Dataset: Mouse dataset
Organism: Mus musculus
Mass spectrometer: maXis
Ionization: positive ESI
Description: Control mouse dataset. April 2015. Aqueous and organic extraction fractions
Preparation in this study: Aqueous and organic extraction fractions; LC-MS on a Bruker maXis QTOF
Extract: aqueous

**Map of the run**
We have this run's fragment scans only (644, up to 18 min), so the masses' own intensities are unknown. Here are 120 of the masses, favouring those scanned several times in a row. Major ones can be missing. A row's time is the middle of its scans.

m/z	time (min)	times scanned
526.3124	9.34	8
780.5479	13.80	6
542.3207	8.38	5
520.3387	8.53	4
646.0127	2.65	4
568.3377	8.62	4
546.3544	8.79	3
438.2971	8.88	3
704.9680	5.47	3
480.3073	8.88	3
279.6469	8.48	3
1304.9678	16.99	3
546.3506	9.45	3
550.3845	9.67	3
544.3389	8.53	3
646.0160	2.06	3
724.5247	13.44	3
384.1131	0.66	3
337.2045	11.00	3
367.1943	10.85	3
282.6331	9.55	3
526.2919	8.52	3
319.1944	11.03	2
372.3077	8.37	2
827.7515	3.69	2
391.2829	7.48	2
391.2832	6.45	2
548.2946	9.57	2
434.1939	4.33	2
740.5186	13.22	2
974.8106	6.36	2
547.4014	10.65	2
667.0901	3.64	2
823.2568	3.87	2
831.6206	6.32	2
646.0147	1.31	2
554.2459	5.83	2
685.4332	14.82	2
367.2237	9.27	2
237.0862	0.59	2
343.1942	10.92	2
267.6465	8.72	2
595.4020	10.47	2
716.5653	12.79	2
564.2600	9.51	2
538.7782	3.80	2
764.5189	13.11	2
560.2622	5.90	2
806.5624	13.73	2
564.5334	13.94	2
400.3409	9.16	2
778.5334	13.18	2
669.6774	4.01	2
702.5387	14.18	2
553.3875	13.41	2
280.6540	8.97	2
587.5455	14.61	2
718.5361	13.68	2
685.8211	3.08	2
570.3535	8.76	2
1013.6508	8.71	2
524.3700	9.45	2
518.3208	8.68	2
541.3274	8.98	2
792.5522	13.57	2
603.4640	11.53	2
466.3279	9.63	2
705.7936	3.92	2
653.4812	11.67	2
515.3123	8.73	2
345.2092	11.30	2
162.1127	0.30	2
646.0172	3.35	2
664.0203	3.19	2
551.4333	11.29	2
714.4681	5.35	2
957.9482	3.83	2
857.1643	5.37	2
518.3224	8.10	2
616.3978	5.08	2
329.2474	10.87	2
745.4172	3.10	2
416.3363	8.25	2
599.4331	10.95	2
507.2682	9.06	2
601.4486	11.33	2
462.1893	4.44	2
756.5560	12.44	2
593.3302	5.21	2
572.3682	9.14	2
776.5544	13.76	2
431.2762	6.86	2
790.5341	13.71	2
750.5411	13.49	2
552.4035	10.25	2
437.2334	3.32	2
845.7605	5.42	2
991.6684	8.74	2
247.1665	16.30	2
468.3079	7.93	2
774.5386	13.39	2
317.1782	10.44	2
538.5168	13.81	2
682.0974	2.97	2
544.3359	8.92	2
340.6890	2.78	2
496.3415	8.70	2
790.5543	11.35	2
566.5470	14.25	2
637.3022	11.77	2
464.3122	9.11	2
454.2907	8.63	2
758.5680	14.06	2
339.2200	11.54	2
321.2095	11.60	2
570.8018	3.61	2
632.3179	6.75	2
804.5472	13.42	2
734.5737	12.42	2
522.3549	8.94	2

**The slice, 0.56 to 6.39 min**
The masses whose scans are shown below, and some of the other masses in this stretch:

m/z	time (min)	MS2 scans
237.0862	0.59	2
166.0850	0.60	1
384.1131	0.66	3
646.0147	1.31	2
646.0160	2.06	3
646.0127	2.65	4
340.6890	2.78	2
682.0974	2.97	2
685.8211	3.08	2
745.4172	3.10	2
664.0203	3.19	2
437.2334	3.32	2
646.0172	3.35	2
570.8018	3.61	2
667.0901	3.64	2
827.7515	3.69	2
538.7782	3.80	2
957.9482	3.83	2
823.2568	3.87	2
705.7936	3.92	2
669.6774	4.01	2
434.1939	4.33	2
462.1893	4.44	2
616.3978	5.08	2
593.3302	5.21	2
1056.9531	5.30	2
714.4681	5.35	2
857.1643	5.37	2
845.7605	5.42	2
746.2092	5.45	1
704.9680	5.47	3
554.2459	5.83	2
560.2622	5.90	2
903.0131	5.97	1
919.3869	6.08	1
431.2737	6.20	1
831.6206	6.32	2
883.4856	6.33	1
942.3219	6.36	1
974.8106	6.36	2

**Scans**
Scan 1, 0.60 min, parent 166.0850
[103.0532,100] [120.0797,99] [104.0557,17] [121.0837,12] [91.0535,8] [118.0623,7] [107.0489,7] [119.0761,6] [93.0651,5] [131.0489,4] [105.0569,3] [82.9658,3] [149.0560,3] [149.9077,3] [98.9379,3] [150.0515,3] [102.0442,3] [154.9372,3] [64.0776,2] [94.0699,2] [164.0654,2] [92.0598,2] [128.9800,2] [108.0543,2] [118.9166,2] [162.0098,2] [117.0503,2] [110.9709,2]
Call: C9H12NO2+; most likely C9H11NO2 as [M+H]+. No structure assigned. This scan alone may not settle the call.
Assigned peaks:
  91.0535 C7H7+
  103.0532 C8H7+
  107.0489 C7H7O+
  120.0797 C8H10N+
  131.0489 C9H7O+
Chance of each structure for C9H11NO2 [M+H]+:
  Phenylalanine, NC(Cc1ccccc1)C(=O)O (0.11)
  something else (0.89)

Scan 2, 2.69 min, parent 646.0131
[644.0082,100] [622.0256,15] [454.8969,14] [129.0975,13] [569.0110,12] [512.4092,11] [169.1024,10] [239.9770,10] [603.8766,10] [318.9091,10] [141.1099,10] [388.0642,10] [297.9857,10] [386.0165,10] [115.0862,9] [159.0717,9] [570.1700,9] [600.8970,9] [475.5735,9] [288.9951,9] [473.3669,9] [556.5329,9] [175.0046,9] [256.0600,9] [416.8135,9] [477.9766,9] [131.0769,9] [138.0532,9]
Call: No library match. No formula scored well. Low-mass fragments fit 115.0862 C5H11N2O+.

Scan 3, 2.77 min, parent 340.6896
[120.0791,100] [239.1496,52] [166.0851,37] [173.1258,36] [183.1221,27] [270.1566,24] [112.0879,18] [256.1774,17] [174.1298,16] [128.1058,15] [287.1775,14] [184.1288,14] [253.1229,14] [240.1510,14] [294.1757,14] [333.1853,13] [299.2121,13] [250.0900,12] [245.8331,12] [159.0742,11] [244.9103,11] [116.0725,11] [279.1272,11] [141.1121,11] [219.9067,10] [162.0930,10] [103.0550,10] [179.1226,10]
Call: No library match. No formula scored well. Low-mass fragments fit 103.0550 C8H7+.

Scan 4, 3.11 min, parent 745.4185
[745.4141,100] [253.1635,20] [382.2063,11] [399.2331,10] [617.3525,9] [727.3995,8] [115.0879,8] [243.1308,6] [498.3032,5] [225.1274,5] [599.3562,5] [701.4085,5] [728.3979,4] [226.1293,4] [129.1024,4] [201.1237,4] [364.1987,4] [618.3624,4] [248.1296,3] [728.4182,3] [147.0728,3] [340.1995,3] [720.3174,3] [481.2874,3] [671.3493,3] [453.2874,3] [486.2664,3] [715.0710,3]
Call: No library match. No formula scored well. Neutral losses: C6H10O4 to 599.3562. Low-mass fragments fit 129.1024 C6H13N2O+.

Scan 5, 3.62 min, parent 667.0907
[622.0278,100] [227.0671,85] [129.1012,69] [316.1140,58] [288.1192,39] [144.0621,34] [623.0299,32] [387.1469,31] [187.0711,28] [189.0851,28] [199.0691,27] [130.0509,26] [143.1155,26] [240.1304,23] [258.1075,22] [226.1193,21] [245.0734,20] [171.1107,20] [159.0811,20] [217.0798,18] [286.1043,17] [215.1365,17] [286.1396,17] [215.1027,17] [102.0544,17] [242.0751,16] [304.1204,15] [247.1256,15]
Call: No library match. No formula scored well. Low-mass fragments fit 102.0544 C4H8NO2+.

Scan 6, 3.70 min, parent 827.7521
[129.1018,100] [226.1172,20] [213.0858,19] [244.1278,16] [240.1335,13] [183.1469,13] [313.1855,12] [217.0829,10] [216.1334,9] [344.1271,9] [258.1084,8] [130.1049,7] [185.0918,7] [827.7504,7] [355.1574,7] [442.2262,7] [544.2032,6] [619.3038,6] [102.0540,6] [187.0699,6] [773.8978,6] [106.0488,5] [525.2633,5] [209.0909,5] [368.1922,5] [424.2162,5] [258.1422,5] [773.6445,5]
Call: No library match. No formula scored well. Low-mass fragments fit 106.0488 C3H8NO3+, 102.0540 C4H8NO2+.

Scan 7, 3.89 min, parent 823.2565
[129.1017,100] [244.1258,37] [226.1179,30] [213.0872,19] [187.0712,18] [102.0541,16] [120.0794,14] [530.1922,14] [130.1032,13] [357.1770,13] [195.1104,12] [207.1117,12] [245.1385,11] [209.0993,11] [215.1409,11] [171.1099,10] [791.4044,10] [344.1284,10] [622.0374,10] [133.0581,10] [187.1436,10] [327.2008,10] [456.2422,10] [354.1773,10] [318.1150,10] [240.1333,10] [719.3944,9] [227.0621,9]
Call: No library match. No formula scored well. Low-mass fragments fit 102.0541 C4H8NO2+.

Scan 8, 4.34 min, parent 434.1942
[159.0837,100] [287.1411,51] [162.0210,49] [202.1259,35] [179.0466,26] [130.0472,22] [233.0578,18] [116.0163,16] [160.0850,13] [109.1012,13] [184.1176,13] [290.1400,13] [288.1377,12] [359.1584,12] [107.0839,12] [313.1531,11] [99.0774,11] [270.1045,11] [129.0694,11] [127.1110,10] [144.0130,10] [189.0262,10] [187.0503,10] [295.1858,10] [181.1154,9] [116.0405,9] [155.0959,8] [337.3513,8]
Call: C18H32N3O7S+; most likely C18H31N3O7S as [M+H]+. No structure assigned. Class: Carboxylic acids and derivatives. This scan alone may not settle the call.
Assigned peaks:
  107.0839 C8H11+
  109.1012 C8H13+
  116.0163 C4H6NOS+
  127.1110 C8H15O+
  129.0694 C10H9+
  159.0837 C8H15OS+
  162.0210 C5H8NO3S+
  179.0466 C5H11N2O3S+
  187.0503 C10H7N2O2+
  189.0262 C6H7NO6+•
  202.1259 C10H20NOS+
  270.1045 C15H16N3S+
  287.1411 C13H23N2O3S+
  288.1377 C12H22N3O3S+
  290.1400 C13H24NO4S+
  295.1858 C12H27N2O6+
Chance of each structure for C18H31N3O7S [M+H]+:
  CCCCCC(=O)CCSCC(NC(=O)CCC(N)C(=O)O)C(=O)NCC(=O)O (in silico) (0.18)
  something else (0.82)

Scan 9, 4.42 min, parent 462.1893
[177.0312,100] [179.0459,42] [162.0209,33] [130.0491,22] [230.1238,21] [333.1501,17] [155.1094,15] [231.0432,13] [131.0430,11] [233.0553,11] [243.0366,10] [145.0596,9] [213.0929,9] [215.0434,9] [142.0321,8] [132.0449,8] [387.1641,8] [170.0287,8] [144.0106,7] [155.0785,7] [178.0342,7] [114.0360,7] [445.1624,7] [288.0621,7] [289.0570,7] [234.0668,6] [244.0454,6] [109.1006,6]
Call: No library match. No formula scored well. Low-mass fragments fit 145.0596 C5H9N2O3+, 130.0491 C5H8NO3+, 109.1006 C8H13+.

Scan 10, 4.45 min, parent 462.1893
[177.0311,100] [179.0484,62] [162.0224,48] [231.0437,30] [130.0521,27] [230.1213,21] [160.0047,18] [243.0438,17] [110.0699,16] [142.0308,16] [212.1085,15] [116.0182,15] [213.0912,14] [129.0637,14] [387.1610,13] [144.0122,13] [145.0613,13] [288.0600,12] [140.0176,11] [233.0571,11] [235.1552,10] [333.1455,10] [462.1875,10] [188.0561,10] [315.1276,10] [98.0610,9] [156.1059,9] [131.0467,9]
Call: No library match. Candidate ion formulas, none certain: C19H32N3O8S+ 0.14. Neutral losses: C5H7NO3 to 333.1455. Low-mass fragments fit 98.0610 C5H8NO+.

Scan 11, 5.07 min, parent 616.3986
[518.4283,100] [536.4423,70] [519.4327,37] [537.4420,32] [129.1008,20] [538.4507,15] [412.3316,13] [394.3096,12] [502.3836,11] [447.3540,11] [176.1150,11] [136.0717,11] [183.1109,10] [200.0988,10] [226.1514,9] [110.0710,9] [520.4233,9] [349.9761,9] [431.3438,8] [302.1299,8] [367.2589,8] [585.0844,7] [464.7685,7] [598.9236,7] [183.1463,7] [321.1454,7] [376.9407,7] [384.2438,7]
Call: C31H58N3O7S+; most likely C31H57N3O7S as [M+H]+. No structure assigned. This scan alone may not settle the call.
Assigned peaks:
  110.0710 C5H8N3+
  129.1008 C6H13N2O+
  136.0717 C3H10N3O3+
  183.1109 C9H15N2O2+
  518.4283 C31H56N3O3+
  536.4423 C31H58N3O4+
Chance of each structure for C31H57N3O7S [M+H]+:
  CC(CCC(=O)NCCCCNCCCN)C1CCC2C3C(O)CC4CC(OS(=O)(=O)O)CCC4(C)C3CC(O)C12C (in silico) (0.05)
  CC(CCC(=O)NCCCNCCCCN)C1CCC2C3C(O)CC4CC(OS(=O)(=O)O)CCC4(C)C3CC(O)C12C (in silico) (0.05)
  something else (0.90)

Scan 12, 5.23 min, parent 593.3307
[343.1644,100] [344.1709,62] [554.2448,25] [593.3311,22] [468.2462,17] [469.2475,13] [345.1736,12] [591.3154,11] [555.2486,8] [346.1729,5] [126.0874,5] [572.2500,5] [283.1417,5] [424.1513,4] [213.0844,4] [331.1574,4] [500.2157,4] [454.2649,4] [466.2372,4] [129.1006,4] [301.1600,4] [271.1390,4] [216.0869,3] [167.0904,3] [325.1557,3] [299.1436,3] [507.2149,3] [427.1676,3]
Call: C33H45N4O6+; most likely C33H44N4O6 as [M+H]+. No structure assigned. Class: Tetrapyrroles and derivatives.
Assigned peaks:
  283.1417 C17H19N2O2+
  343.1644 C19H23N2O4+
  344.1709 C19H24N2O4+•
  424.1513 C22H22N3O6+
  468.2462 C26H34N3O5+
  469.2475 C30H33N2O3+
  593.3311 precursor
Chance of each structure for C33H44N4O6 [M+H]+:
  CCC1=C(C)C(=O)NC1CC1=NC(=Cc2[nH]c(CC3NC(=O)C(CC)C3C)c(C)c2CCC(=O)O)C(CCC(=O)O)=C1C (in silico) (0.12)
  CCC=C(C)C(Cc1[nH]c(C=C2N=C(CC3NC(=O)C(C)=C3CC)C(C)=C2CCC(=O)O)c(CCC(=O)O)c1C)NC=O (0.04)
  something else (0.84)

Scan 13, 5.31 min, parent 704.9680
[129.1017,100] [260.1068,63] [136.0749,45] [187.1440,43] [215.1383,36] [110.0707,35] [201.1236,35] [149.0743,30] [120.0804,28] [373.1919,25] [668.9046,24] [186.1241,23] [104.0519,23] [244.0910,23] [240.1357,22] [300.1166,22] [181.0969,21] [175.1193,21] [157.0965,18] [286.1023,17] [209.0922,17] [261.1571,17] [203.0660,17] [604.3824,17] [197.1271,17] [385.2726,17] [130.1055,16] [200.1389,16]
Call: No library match. No formula scored well. Low-mass fragments fit 120.0804 C8H10N+. Often a marker: 120.0804 (phenylalanine immonium); isomers are possible.

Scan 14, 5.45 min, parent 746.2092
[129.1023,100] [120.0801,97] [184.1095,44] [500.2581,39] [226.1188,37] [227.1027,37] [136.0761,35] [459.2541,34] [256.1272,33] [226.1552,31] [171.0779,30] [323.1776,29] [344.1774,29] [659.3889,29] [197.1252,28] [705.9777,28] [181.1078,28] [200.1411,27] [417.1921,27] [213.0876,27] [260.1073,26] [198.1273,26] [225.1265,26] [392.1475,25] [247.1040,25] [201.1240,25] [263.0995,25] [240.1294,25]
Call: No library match. No formula scored well. Low-mass fragments fit 136.0761 C8H10NO+, 120.0801 C8H10N+. Often a marker: 136.0761 (tyrosine immonium), 120.0801 (phenylalanine immonium); isomers are possible.

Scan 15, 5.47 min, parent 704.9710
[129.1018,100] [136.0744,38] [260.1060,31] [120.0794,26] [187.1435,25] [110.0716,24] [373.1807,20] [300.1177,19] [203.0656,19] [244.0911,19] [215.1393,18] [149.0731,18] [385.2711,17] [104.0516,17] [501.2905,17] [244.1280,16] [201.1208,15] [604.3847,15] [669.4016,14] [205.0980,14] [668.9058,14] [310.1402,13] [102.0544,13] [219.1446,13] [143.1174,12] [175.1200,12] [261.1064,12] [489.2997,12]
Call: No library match. No formula scored well. Low-mass fragments fit 102.0544 C4H8NO2+.

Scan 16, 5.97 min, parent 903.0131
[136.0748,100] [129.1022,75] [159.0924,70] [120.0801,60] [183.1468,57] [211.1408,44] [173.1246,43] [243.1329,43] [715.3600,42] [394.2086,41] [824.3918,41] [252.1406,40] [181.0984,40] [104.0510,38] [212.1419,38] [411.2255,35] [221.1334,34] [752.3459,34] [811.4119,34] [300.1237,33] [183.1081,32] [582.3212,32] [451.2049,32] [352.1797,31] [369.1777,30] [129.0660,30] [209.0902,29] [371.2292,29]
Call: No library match. No formula scored well. Low-mass fragments fit 120.0801 C8H10N+. Often a marker: 120.0801 (phenylalanine immonium); isomers are possible.

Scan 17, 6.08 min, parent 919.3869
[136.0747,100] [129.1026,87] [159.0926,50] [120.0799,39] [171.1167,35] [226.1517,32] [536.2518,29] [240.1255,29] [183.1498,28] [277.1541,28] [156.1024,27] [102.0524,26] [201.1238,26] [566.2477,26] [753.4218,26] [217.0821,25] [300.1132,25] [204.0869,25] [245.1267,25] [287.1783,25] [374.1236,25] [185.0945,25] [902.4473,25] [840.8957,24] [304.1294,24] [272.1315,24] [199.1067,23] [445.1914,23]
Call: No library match. No formula scored well. Low-mass fragments fit 171.1167 C13H15+, 156.1024 C8H14NO2+, 129.1026 C6H13N2O+, 120.0799 C8H10N+. Often a marker: 120.0799 (phenylalanine immonium); isomers are possible.

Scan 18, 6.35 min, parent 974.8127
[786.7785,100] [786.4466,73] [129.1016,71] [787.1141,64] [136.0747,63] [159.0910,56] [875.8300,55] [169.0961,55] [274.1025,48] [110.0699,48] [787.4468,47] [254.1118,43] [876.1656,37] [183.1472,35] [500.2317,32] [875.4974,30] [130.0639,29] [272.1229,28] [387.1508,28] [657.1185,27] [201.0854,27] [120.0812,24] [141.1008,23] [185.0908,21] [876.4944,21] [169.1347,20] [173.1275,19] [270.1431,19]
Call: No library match. No formula scored well. Low-mass fragments fit 159.0910 C10H11N2+, 120.0812 C8H10N+. Often a marker: 159.0910 (tryptophan immonium), 120.0812 (phenylalanine immonium); isomers are possible.

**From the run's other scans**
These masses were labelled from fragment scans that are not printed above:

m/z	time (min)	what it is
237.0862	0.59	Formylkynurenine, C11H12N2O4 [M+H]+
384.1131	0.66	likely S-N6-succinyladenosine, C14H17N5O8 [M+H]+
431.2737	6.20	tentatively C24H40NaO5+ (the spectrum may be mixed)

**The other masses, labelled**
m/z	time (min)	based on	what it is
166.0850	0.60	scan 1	probably C9H11NO2 [M+H]+
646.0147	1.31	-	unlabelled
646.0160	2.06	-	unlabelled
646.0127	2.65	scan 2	unlabelled
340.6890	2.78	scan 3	unlabelled
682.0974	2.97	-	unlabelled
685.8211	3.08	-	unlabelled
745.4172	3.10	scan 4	unlabelled
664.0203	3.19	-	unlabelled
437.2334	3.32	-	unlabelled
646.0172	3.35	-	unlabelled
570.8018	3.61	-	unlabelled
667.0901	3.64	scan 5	unlabelled
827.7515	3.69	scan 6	unlabelled
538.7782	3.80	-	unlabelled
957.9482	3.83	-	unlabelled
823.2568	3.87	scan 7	unlabelled
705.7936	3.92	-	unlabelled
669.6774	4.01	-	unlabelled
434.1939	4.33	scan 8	probably C18H31N3O7S [M+H]+
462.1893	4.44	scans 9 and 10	unlabelled
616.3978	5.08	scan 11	probably C31H57N3O7S [M+H]+
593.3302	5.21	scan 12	probably C33H44N4O6 [M+H]+
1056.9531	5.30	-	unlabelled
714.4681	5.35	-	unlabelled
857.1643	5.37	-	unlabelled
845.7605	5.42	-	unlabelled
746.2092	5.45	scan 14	unlabelled
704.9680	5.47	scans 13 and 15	unlabelled
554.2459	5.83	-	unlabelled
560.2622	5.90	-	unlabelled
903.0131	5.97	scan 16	unlabelled
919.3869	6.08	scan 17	unlabelled
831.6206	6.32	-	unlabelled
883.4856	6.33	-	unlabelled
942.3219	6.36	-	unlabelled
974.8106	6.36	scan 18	unlabelled